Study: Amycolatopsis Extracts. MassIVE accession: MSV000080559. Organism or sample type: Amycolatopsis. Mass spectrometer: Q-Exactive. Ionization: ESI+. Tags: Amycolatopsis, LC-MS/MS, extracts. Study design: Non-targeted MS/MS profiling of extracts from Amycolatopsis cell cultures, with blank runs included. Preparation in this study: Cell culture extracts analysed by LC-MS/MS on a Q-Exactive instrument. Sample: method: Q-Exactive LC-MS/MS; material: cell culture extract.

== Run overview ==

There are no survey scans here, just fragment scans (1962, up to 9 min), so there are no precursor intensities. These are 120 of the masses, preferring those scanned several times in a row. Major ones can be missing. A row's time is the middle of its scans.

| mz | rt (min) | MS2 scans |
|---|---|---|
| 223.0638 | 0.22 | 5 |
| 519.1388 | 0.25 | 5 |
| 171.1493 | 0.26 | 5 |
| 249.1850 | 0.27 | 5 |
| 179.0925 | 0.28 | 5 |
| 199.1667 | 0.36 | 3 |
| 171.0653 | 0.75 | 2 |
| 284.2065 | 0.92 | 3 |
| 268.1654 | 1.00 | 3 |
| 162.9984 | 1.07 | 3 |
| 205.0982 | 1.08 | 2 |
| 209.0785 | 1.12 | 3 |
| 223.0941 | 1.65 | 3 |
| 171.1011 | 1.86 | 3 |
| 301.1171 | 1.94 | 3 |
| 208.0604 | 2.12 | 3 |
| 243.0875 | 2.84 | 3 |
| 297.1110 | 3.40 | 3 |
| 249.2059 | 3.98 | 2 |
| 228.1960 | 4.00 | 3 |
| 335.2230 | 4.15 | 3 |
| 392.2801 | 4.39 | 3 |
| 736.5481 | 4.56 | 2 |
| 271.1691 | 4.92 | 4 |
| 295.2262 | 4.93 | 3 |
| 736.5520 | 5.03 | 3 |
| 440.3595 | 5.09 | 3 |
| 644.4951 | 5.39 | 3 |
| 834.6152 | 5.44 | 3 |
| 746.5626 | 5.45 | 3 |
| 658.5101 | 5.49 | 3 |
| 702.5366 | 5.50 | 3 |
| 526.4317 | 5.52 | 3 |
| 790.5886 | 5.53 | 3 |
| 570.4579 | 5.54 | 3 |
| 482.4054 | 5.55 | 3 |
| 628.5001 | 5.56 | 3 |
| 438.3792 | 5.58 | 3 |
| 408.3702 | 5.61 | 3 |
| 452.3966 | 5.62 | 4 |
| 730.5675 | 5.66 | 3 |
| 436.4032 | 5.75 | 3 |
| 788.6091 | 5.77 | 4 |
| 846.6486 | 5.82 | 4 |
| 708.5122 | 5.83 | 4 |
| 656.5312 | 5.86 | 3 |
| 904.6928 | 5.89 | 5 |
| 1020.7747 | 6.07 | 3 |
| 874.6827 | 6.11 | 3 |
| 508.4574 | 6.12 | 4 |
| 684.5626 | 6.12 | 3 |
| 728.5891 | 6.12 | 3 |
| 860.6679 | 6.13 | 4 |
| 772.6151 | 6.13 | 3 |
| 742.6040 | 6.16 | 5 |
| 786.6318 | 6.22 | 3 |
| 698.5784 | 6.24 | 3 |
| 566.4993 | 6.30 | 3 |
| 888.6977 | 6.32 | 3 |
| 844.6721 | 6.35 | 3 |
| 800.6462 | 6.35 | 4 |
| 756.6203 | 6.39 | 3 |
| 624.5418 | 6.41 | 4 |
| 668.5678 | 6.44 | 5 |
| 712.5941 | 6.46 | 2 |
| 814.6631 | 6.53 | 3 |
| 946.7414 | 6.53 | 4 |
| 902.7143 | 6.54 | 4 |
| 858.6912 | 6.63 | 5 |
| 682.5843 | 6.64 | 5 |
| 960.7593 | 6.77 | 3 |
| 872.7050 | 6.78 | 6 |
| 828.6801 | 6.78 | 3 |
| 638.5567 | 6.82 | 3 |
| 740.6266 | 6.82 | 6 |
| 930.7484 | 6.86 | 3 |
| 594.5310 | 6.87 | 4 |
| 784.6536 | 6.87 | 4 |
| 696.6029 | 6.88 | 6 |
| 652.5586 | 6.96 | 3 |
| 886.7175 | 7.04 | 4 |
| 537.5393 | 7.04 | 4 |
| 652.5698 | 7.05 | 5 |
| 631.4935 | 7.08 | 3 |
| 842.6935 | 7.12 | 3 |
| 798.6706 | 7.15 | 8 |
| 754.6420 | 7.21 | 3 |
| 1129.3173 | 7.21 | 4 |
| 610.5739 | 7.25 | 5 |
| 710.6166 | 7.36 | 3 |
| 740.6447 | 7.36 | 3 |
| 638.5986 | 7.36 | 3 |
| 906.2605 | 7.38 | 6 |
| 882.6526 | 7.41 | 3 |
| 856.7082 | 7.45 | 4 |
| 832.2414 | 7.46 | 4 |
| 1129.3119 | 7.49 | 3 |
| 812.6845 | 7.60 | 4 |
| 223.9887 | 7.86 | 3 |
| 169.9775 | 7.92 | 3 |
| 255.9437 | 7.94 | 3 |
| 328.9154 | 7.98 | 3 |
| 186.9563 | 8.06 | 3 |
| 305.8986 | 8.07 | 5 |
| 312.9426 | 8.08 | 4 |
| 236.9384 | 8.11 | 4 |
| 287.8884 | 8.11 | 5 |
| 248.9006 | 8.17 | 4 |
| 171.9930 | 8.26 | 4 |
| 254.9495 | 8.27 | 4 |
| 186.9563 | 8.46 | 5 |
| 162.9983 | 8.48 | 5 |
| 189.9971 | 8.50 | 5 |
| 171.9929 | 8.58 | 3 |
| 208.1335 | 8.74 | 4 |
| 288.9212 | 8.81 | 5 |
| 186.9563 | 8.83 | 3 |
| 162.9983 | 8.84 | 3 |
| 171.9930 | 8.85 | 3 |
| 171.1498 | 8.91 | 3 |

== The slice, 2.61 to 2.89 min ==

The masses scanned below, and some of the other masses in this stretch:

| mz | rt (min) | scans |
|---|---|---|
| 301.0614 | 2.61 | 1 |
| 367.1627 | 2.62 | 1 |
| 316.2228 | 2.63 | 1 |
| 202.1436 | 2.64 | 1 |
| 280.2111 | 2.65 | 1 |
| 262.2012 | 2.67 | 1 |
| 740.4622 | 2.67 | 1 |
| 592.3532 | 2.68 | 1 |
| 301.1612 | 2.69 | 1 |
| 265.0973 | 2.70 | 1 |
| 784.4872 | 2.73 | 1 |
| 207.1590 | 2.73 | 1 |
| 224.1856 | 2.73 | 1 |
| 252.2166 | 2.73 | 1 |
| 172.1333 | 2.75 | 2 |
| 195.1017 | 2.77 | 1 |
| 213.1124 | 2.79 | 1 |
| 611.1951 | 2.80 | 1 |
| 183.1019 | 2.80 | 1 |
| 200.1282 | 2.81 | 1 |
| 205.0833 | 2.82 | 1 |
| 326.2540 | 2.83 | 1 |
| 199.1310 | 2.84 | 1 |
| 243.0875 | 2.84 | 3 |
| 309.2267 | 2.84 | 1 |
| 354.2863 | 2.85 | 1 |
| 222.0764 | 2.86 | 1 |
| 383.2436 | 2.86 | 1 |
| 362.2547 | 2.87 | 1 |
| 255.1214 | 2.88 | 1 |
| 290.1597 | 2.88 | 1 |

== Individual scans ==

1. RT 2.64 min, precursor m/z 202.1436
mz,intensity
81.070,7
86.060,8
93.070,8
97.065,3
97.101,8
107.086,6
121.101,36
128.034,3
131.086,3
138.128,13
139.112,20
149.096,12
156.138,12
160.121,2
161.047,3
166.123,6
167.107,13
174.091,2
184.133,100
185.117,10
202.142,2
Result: [M+H]+ of C10H19NO3; best candidate, uncertain: 10-amino-10-oxodecanoic acid, NC(=O)CCCCCCCCC(=O)O. Estimated probability 0.62. Likely class: Fatty Acyls.
Fragment ions: m/z 81.070 C6H9+ (loss of C4H11NO3); m/z 86.060 C4H8NO+ (loss of C6H12O2); m/z 93.070 C7H9+; m/z 97.101 C7H13+ (loss of C3H7NO3); m/z 107.086 C8H11+; m/z 121.101 C9H13+; m/z 138.128 C9H16N+ (loss of CH2O2 + H2O); m/z 139.112 C9H15O+ (loss of CH5NO2); m/z 149.096 C10H13O+ (loss of 2 H2O + NH3); m/z 156.138 C9H18NO+ (loss of CH2O2); m/z 166.123 C10H16NO+ (loss of 2 H2O); m/z 167.107 C10H15O2+ (loss of H2O + NH3); m/z 184.133 C10H18NO2+ (loss of H2O); m/z 185.117 C10H17O3+ (loss of NH3); m/z 202.142 precursor
Candidates for C10H19NO3 [M+H]+, with the chance of each: 0.62 10-amino-10-oxodecanoic acid, NC(=O)CCCCCCCCC(=O)O; 0.08 8-amino-3,6-dimethyl-8-oxooctanoic acid, CC(CCC(C)CC(=O)O)CC(N)=O; 0.30 none of these

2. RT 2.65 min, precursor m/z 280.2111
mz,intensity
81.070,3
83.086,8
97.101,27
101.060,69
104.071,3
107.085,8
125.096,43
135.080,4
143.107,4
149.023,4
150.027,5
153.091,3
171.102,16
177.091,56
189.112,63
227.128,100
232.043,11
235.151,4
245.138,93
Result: Best ion formula, uncertain: C13H30NO5+. Some main peaks are unassigned, so the spectrum may be mixed.

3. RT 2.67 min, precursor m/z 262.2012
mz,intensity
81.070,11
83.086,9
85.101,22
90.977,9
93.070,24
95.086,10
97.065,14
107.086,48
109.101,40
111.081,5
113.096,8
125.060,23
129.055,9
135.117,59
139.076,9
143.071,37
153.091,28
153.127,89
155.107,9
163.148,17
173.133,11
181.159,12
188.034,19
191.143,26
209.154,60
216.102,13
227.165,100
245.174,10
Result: Likely formula C13H24O4 ([M+NH4]+, ion C13H28NO4+). Estimated probability 0.99.
Fragment ions: m/z 81.070 C6H9+; m/z 83.086 C6H11+ (loss of C7H17NO4); m/z 85.101 C6H13+ (loss of C7H15NO4); m/z 93.070 C7H9+; m/z 95.086 C7H11+; m/z 97.065 C6H9O+; m/z 107.086 C8H11+; m/z 109.101 C8H13+; m/z 111.081 C7H11O+; m/z 113.096 C7H13O+ (loss of C6H15NO3); m/z 125.060 C7H9O2+; m/z 129.055 C6H9O3+; m/z 135.117 C10H15+; m/z 139.076 C8H11O2+; m/z 143.071 C7H11O3+; m/z 153.127 C10H17O+; m/z 163.148 C12H19+; m/z 173.133 C13H17+; m/z 181.159 C12H21O+; m/z 191.143 C13H19O+; m/z 209.154 C13H21O2+ (loss of 2 H2O + NH3); m/z 227.165 C13H23O3+ (loss of H2O + NH3); m/z 245.174 C13H25O4+ (loss of NH3)

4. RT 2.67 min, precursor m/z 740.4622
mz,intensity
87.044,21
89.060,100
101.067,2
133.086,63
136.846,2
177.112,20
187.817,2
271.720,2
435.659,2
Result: [M+NH4]+ of C32H66O17, probably HO-PEG16-OH, OCCOCCOCCOCCOCCOCCOCCOCCOCCOCCOCCOCCOCCOCCOCCOCCO. Estimated probability 0.83. Likely class: Organooxygen compounds.
Fragment ions: m/z 87.044 C4H7O2+; m/z 89.060 C4H9O2+ (*CCOCCO); m/z 133.086 C6H13O3+ (*CCOCCOCCO); m/z 177.112 C8H17O4+ (*CCOCCOCCOCCO)
Candidates for C32H66O17 [M+NH4]+, with the chance of each: 0.83 HO-PEG16-OH, OCCOCCOCCOCCOCCOCCOCCOCCOCCOCCOCCOCCOCCOCCOCCOCCO; 0.17 none of these

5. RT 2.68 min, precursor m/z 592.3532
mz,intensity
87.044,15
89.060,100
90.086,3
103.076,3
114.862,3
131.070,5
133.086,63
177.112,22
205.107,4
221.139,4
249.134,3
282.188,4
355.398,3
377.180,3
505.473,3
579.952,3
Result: Likely formula C25H50O14 ([M+NH4]+, ion C25H54NO14+). Estimated probability 0.84. Likely class: Carboxylic acids and derivatives.
Fragment ions: m/z 87.044 C4H7O2+; m/z 89.060 C4H9O2+; m/z 131.070 C6H11O3+; m/z 133.086 C6H13O3+; m/z 177.112 C8H17O4+; m/z 205.107 C9H17O5+
Candidates for C25H50O14 [M+NH4]+, with the chance of each: 0.13 O=C(O)CCOCCOCCOCCOCCOCCOCCOCCOCCOCCOCCOCCO; 0.12 O=COCCOCCOCCOCCOCCOCCOCCOCCOCCOCCOCCOCCO (in silico); 0.09 COC(=O)COCCOCCOCCOCCOCCOCCOCCOCCOCCOCCOCCO; 0.66 none of these

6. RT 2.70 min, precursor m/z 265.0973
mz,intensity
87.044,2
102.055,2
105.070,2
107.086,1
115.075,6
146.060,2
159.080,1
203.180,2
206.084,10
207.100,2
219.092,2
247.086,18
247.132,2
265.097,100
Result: Likely formula C16H12N2O2 ([M+H]+, ion C16H13N2O2+). Estimated probability 0.98. Likely class: Quinolines and derivatives.
Fragment ions: m/z 87.044 C4H7O2+ (loss of C12H6N2); m/z 105.070 C8H9+ (loss of C8H4N2O2); m/z 146.060 C9H8NO+ (loss of C7H5NO); m/z 206.084 C14H10N2+•; m/z 219.092 C15H11N2+ (loss of CH2O2); m/z 247.086 C16H11N2O+ (loss of H2O); m/z 265.097 precursor
Candidates for C16H12N2O2 [M+H]+, with the chance of each: 0.30 Perlolyrine, OCc1ccc(-c2nccc3c2[nH]c2ccccc23)o1; 0.03 [2-(9H-pyrido[3,4-b]indol-1-yl)furan-3-yl]methanol, OCc1ccoc1-c1nccc2c1[nH]c1ccccc12; 0.67 none of these

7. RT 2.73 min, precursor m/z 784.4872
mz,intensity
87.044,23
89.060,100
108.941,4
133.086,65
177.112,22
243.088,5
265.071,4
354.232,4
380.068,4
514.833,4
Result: [M+NH4]+ of C34H70O18, probably HO-PEG17-OH, OCCOCCOCCOCCOCCOCCOCCOCCOCCOCCOCCOCCOCCOCCOCCOCCOCCO. Estimated probability 0.86. Likely class: Organooxygen compounds.
Fragment ions: m/z 87.044 C4H7O2+; m/z 89.060 C4H9O2+ (*CCOCCO); m/z 133.086 C6H13O3+ (*CCOCCOCCO); m/z 177.112 C8H17O4+ (*CCOCCOCCOCCO); m/z 243.088 C11H15O6+; m/z 265.071 C13H13O6+
Candidates for C34H70O18 [M+NH4]+, with the chance of each: 0.86 HO-PEG17-OH, OCCOCCOCCOCCOCCOCCOCCOCCOCCOCCOCCOCCOCCOCCOCCOCCOCCO; 0.14 none of these

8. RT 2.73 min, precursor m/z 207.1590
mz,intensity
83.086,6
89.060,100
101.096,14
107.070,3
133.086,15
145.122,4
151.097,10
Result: Triethylene glycol monobutyl ether, CCCCOCCOCCOCCO; C10H22O4, [M+H]+. No standard was run. Estimated probability 0.98. Likely class: Organooxygen compounds.
Fragment ions: m/z 83.086 C6H11+; m/z 89.060 C4H9O2+ (*CCOCCO); m/z 101.096 C6H13O+ (*CCOCCCC); m/z 133.086 C6H13O3+ (*CCOCCOCCO); m/z 151.097 C6H15O4+ (*OCCOCCOCCO)
Candidates for C10H22O4 [M+H]+, with the chance of each: 0.98 Triethylene glycol monobutyl ether, CCCCOCCOCCOCCO; 0.02 none of these

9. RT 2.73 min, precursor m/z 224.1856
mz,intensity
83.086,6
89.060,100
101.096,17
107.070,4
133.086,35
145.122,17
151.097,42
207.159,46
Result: Appears at about the same time as scan 8, and together they fit one molecule, C10H22O4, as [M+H]+ there and [M+NH4]+ here. Triethylene glycol monobutyl ether, CCCCOCCOCCOCCO; C10H22O4, [M+NH4]+. No standard was run. Estimated probability 0.96. Likely class: Organooxygen compounds.
Fragment ions: m/z 83.086 C6H11+; m/z 89.060 C4H9O2+ (*CCOCCO); m/z 101.096 C6H13O+ (*CCOCCCC); m/z 145.122 C8H17O2+ (*CCOCCOCCCC); m/z 151.097 C6H15O4+ (*OCCOCCOCCO); m/z 207.159 C10H23O4+ (loss of NH3)
Candidates for C10H22O4 [M+NH4]+, with the chance of each: 0.96 Triethylene glycol monobutyl ether, CCCCOCCOCCOCCO; 0.04 none of these

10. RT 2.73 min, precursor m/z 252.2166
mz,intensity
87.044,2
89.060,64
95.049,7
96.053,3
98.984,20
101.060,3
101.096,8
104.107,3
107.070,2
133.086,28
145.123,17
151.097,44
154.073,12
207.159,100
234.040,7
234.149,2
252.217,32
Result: Likely formula C12H26O4 ([M+NH4]+, ion C12H30NO4+). Estimated probability 0.94. Likely class: Organooxygen compounds.
Fragment ions: m/z 89.060 C4H9O2+; m/z 95.049 C6H7O+; m/z 101.096 C6H13O+; m/z 133.086 C6H13O3+; m/z 151.097 C6H15O4+ (loss of C6H15N); m/z 207.159 C10H23O4+ (loss of C2H7N); m/z 252.217 precursor

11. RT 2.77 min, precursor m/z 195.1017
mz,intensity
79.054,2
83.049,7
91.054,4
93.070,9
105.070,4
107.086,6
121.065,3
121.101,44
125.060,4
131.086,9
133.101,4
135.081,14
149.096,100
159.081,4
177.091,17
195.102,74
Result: Likely formula C11H14O3 ([M+H]+, ion C11H15O3+). Estimated probability 0.89.
Fragment ions: m/z 83.049 C5H7O+ (loss of C6H8O2); m/z 93.070 C7H9+ (loss of C4H6O3); m/z 105.070 C8H9+ (loss of C3H6O3); m/z 107.086 C8H11+ (loss of C3H4O3); m/z 121.101 C9H13+ (loss of C2H2O3); m/z 131.086 C10H11+ (loss of CH2O2 + H2O); m/z 133.101 C10H13+ (loss of CH2O3); m/z 135.081 C9H11O+ (loss of C2H4O2); m/z 149.096 C10H13O+ (loss of CH2O2); m/z 159.081 C11H11O+ (loss of 2 H2O); m/z 177.091 C11H13O2+ (loss of H2O); m/z 195.102 precursor
Candidates for C11H14O3 [M+H]+, with the chance of each: 0.27 Dehydrololiolide, (R)-, CC1(C)CC(=O)CC2(C)OC(=O)C=C12; 0.73 none of these

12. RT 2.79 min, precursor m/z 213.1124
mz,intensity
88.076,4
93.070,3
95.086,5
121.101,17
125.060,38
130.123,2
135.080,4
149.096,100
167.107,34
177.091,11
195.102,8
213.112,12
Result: Likely formula C11H16O4 ([M+H]+, ion C11H17O4+). Estimated probability 0.92.
Fragment ions: m/z 95.086 C7H11+ (loss of C4H6O4); m/z 121.101 C9H13+ (loss of C2H4O4); m/z 125.060 C7H9O2+ (loss of C4H8O2); m/z 149.096 C10H13O+ (loss of CH2O2 + H2O); m/z 167.107 C10H15O2+ (loss of CH2O2); m/z 177.091 C11H13O2+ (loss of 2 H2O); m/z 195.102 C11H15O3+ (loss of H2O); m/z 213.112 precursor
Candidates for C11H16O4 [M+H]+, with the chance of each: 0.15 Dehydro-piliformic-acid, C=CCCCC=C(C(=O)O)C(C)C(=O)O; 0.04 Methylenolactocin, C=C1C(=O)OC(CCCCC)C1C(=O)O; 0.81 none of these

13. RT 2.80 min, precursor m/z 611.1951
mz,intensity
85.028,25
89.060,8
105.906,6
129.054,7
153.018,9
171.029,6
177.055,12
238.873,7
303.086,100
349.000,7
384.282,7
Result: [M+H]+ of C28H34O15; probably Hesperidin, COc1ccc(C2CC(=O)c3c(O)cc(OC4OC(COC5OC(C)C(O)C(O)C5O)C(O)C(O)C4O)cc3O2)cc1O or a near isomer. Estimated probability 0.85. Likely class: Flavonoids.
Fragment ions: m/z 85.028 C4H5O2+; m/z 89.060 C4H9O2+; m/z 129.054 C6H9O3+; m/z 153.018 C7H5O4+; m/z 171.029 C7H7O5+; m/z 177.055 C10H9O3+; m/z 303.086 C16H15O6+
Candidates for C28H34O15 [M+H]+, with the chance of each: 0.49 Hesperidin, COc1ccc(C2CC(=O)c3c(O)cc(OC4OC(COC5OC(C)C(O)C(O)C5O)C(O)C(O)C4O)cc3O2)cc1O; 0.06 Neohesperidin, COc1ccc(C2CC(=O)c3c(O)cc(OC4OC(CO)C(O)C(O)C4OC4OC(C)C(O)C(O)C4O)cc3O2)cc1O; 0.45 none of these

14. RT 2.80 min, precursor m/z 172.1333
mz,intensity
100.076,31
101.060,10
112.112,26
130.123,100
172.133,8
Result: Likely formula C9H17NO2 ([M+H]+, ion C9H18NO2+). Estimated probability 0.86.
Fragment ions: m/z 100.076 C5H10NO+ (loss of C4H8O); m/z 101.060 C5H9O2+ (loss of C4H9N); m/z 112.112 C7H14N+ (loss of C2H4O2); m/z 130.123 C7H16NO+ (loss of C2H2O); m/z 172.133 precursor

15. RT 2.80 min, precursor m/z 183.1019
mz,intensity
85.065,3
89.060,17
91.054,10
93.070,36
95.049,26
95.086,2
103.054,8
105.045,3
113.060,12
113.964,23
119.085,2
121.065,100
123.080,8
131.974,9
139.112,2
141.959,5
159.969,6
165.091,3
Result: [M+H]+ of C10H14O3; best candidate, uncertain: 2-(2-phenoxyethoxy)ethanol, OCCOCCOc1ccccc1. Estimated probability 0.67.
Fragment ions: m/z 89.060 C4H9O2+ (loss of C6H6O); m/z 91.054 C7H7+ (loss of C3H8O3); m/z 93.070 C7H9+ (loss of C3H6O3); m/z 95.049 C6H7O+ (loss of C4H8O2); m/z 103.054 C8H7+; m/z 113.060 C6H9O2+ (loss of C4H6O); m/z 121.065 C8H9O+ (loss of C2H6O2); m/z 123.080 C8H11O+ (loss of C2H4O2)
Candidates for C10H14O3 [M+H]+, with the chance of each: 0.67 2-(2-phenoxyethoxy)ethanol, OCCOCCOc1ccccc1; 0.33 none of these

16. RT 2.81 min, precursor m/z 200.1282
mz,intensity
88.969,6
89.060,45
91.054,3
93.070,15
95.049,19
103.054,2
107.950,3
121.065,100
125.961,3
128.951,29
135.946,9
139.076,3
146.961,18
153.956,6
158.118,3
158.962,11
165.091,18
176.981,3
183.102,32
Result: Elutes with scan 15, and together they fit one molecule, C10H14O3, as [M+H]+ there and [M+NH4]+ here. [M+NH4]+ of C10H14O3; best candidate, uncertain: 2-(2-phenoxyethoxy)ethanol, OCCOCCOc1ccccc1. Estimated probability 0.65.
Fragment ions: m/z 89.060 C4H9O2+ (loss of C6H9NO); m/z 93.070 C7H9+ (loss of C3H9NO3); m/z 95.049 C6H7O+ (loss of C4H11NO2); m/z 121.065 C8H9O+; m/z 165.091 C10H13O2+ (loss of H2O + NH3); m/z 183.102 C10H15O3+ (loss of NH3)
Candidates for C10H14O3 [M+NH4]+, with the chance of each: 0.65 2-(2-phenoxyethoxy)ethanol, OCCOCCOc1ccccc1; 0.35 none of these

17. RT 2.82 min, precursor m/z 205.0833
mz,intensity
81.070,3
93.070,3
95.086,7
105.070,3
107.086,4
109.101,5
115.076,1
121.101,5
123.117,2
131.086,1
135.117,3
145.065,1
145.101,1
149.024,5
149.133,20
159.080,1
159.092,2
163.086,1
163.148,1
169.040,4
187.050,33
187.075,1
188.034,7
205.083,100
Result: Comes out with scan 15, and together they fit one molecule, C10H14O3, as [M+H]+ there and [M+Na]+ here. So this ion is probably C10H14NaO3+.

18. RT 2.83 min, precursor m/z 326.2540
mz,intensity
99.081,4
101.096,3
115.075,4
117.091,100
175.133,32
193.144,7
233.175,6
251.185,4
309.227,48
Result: Tentatively PPG (5), CC(O)COC(C)COC(C)COC(C)COC(C)CO or a related isomer (C15H32O6, [M+NH4]+). Estimated probability 0.57. Likely class: Organooxygen compounds.
Fragment ions: m/z 99.081 C6H11O+; m/z 117.091 C6H13O2+; m/z 175.133 C9H19O3+; m/z 193.144 C9H21O4+ (loss of C6H15NO2); m/z 233.175 C12H25O4+; m/z 309.227 C15H33O6+ (loss of NH3)
Candidates for C15H32O6 [M+NH4]+, with the chance of each: 0.33 PPG (5), CC(O)COC(C)COC(C)COC(C)COC(C)CO; 0.22 OCCCOCCCOCCCOCCCOCCCO; 0.06 CC(O)COCC(C)OCC(C)OCC(C)OCC(C)O (in silico); 0.04 CC(O)COC(C)COCC(C)OCC(C)OCC(C)O; 0.03 CC(O)COCC(C)OC(C)COCC(C)OC(C)CO; 0.32 none of these

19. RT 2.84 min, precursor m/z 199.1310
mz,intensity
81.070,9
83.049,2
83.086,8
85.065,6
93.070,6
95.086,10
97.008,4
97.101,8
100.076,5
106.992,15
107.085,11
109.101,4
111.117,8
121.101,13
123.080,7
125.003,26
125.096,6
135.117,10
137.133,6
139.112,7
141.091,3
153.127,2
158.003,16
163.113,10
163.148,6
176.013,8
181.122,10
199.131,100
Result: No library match. Formula: undetermined. By mass alone: 137.133 C10H17+, 135.117 C10H15+, 111.117 C8H15+, 109.101 C8H13+, 107.085 C8H11+, 97.101 C7H13+, 93.070 C7H9+.

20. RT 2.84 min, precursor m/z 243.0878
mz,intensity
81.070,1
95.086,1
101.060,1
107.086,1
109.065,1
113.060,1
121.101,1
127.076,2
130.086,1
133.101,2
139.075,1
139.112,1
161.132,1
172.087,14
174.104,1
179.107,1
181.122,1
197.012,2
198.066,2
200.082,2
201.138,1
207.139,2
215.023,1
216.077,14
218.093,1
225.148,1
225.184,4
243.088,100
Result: [M+H]+ of C12H10N4O2, probably lumichrome, Cc1cc2nc3[nH]c(=O)[nH]c(=O)c3nc2cc1C. Estimated probability 0.85. Likely class: Pteridines and derivatives.
Fragment ions: m/z 172.087 C10H10N3+ (loss of C2HNO2); m/z 198.066 C11H8N3O+ (loss of CH3NO); m/z 200.082 C11H10N3O+ (loss of HNCO); m/z 216.077 C11H10N3O2+ (loss of HCN); m/z 243.088 precursor
Candidates for C12H10N4O2 [M+H]+, with the chance of each: 0.85 lumichrome, Cc1cc2nc3[nH]c(=O)[nH]c(=O)c3nc2cc1C; 0.15 none of these

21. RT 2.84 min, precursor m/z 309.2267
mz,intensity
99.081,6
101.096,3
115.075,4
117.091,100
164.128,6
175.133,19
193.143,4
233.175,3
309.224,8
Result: Elutes with scan 18, and together they fit one molecule, C15H32O6, as [M+NH4]+ there and [M+H]+ here. Tentatively PPG (5), CC(O)COC(C)COC(C)COC(C)COC(C)CO or a related isomer (C15H32O6, [M+H]+). Estimated probability 0.51. Likely class: Organooxygen compounds.
Fragment ions: m/z 99.081 C6H11O+; m/z 115.075 C6H11O2+; m/z 117.091 C6H13O2+ (loss of C9H20O4); m/z 175.133 C9H19O3+ (loss of C6H14O3); m/z 309.224 precursor
Candidates for C15H32O6 [M+H]+, with the chance of each: 0.20 PPG (5), CC(O)COC(C)COC(C)COC(C)COC(C)CO; 0.10 OCCCOCCCOCCCOCCCOCCCO; 0.08 CC(O)COCC(C)OC(C)COCC(C)OC(C)CO; 0.05 CC(O)COC(C)COCC(C)OCC(C)OCC(C)O; 0.03 CC(O)COCC(C)OCC(C)OCC(C)OCC(C)O (in silico); 0.54 none of these

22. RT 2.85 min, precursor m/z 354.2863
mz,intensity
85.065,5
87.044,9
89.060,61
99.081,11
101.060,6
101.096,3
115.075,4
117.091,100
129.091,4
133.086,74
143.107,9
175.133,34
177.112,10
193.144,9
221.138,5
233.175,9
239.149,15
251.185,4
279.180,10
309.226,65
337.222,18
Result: Likely formula C17H36O6 ([M+NH4]+, ion C17H40NO6+). Estimated probability 0.85.
Fragment ions: m/z 85.065 C5H9O+; m/z 87.044 C4H7O2+; m/z 89.060 C4H9O2+; m/z 99.081 C6H11O+; m/z 101.060 C5H9O2+; m/z 117.091 C6H13O2+; m/z 129.091 C7H13O2+; m/z 133.086 C6H13O3+; m/z 143.107 C8H15O2+; m/z 175.133 C9H19O3+; m/z 177.112 C8H17O4+; m/z 193.144 C9H21O4+ (loss of C8H19NO2); m/z 239.149 C10H23O6+ (loss of C7H17N); m/z 251.185 C12H27O5+ (loss of C5H13NO); m/z 309.226 C15H33O6+ (loss of C2H7N)
Candidates for C17H36O6 [M+NH4]+, with the chance of each: 0.12 CCOCC(C)OCC(C)OCC(C)OCC(C)OCC(C)O; 0.05 CCOC(C)COC(C)COC(C)COC(C)COC(C)CO; 0.83 none of these

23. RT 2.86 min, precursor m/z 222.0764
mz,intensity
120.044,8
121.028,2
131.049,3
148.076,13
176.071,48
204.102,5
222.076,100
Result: Likely formula C11H11NO4 ([M+H]+, ion C11H12NO4+). Estimated probability 0.90.
Fragment ions: m/z 120.044 C7H6NO+ (loss of C4H6O3); m/z 121.028 C7H5O2+ (loss of C4H7NO2); m/z 131.049 C9H7O+ (loss of C2H5NO3); m/z 148.076 C9H10NO+ (loss of C2H2O3); m/z 176.071 C10H10NO2+ (loss of CH2O2); m/z 222.076 precursor
Candidates for C11H11NO4 [M+H]+, with the chance of each: 0.16 1-(4-hydroxyphenyl)-5-oxopyrrolidine-2-carboxylic acid, O=C(O)C1CCC(=O)N1c1ccc(O)cc1; 0.07 O=C(O)C1CCC(=O)N1c1ccccc1O (in silico); 0.77 none of these

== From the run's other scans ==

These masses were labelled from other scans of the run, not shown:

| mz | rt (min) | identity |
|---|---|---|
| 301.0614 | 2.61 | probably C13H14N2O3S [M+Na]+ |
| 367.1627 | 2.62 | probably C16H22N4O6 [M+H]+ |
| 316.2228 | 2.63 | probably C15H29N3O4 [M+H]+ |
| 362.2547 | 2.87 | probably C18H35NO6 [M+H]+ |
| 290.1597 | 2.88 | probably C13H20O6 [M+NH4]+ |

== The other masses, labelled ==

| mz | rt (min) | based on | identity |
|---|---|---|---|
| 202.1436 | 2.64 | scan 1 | tentatively 10-amino-10-oxodecanoic acid, C10H19NO3 [M+H]+ |
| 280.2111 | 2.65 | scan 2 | tentatively C13H30NO5+ (the spectrum may be mixed) |
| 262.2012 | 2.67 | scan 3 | probably C13H24O4 [M+NH4]+ |
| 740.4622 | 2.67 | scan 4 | likely HO-PEG16-OH, C32H66O17 [M+NH4]+, usually a lab contaminant |
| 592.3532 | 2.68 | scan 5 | probably C25H50O14 [M+NH4]+ |
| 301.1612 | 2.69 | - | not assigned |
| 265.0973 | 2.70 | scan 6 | probably C16H12N2O2 [M+H]+ |
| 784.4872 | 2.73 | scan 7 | likely HO-PEG17-OH, C34H70O18 [M+NH4]+, usually a lab contaminant |
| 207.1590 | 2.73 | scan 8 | Triethylene glycol monobutyl ether, C10H22O4 [M+H]+, usually a lab contaminant |
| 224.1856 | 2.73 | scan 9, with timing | probably [M+NH4]+ of the molecule that gives 207.1590 (Triethylene glycol monobutyl ether), usually a lab contaminant |
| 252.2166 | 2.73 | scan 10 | probably C12H26O4 [M+NH4]+ |
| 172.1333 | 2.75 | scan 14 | probably C9H17NO2 [M+H]+ |
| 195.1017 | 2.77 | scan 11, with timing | probably [M+H-H2O]+ of the molecule that gives 213.1124 (C11H16O4) |
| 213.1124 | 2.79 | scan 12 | probably C11H16O4 [M+H]+ |
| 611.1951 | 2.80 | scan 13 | likely Hesperidin or an isomer, C28H34O15 [M+H]+ |
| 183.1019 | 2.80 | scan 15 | tentatively 2-(2-phenoxyethoxy)ethanol, C10H14O3 [M+H]+, usually a lab contaminant |
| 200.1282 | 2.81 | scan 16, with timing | probably [M+NH4]+ of the molecule that gives 183.1019 (tentatively 2-(2-phenoxyethoxy)ethanol), usually a lab contaminant |
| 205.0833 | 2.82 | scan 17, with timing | probably [M+Na]+ of the molecule that gives 183.1019 (tentatively 2-(2-phenoxyethoxy)ethanol), usually a lab contaminant |
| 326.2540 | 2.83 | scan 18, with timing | probably [M+NH4]+ of the molecule that gives 309.2267 (tentatively PPG (5) or an isomer), usually a lab contaminant |
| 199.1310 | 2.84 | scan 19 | not assigned |
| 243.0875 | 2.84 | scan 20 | likely lumichrome, C12H10N4O2 [M+H]+ |
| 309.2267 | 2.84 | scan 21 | tentatively PPG (5) or an isomer, C15H32O6 [M+H]+, usually a lab contaminant |
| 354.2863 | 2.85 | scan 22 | probably C17H36O6 [M+NH4]+ |
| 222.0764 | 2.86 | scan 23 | probably C11H11NO4 [M+H]+ |
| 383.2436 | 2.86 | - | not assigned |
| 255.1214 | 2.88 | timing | probably [M+H-H2O]+ of the molecule that gives 290.1597 (C13H20O6) |

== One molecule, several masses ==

- At 2.73 min, 2 masses probably come from one molecule, Triethylene glycol monobutyl ether (C10H22O4), usually a lab contaminant: 207.1590 [M+H]+ and 224.1856 [M+NH4]+.
- At 2.79 min, 2 masses probably come from one molecule, C11H16O4: 213.1124 [M+H]+ and 195.1017 [M+H-H2O]+.
- At 2.80 min, 3 masses probably come from one molecule, tentatively 2-(2-phenoxyethoxy)ethanol (C10H14O3), usually a lab contaminant: 183.1019 [M+H]+, 205.0833 [M+Na]+ and 200.1282 [M+NH4]+.
- At 2.84 min, 2 masses probably come from one molecule, tentatively PPG (5) or an isomer (C15H32O6), usually a lab contaminant: 309.2267 [M+H]+ and 326.2540 [M+NH4]+.
- At 2.88 min, 2 masses probably come from one molecule, C13H20O6: 290.1597 [M+NH4]+ and 255.1214 [M+H-H2O]+.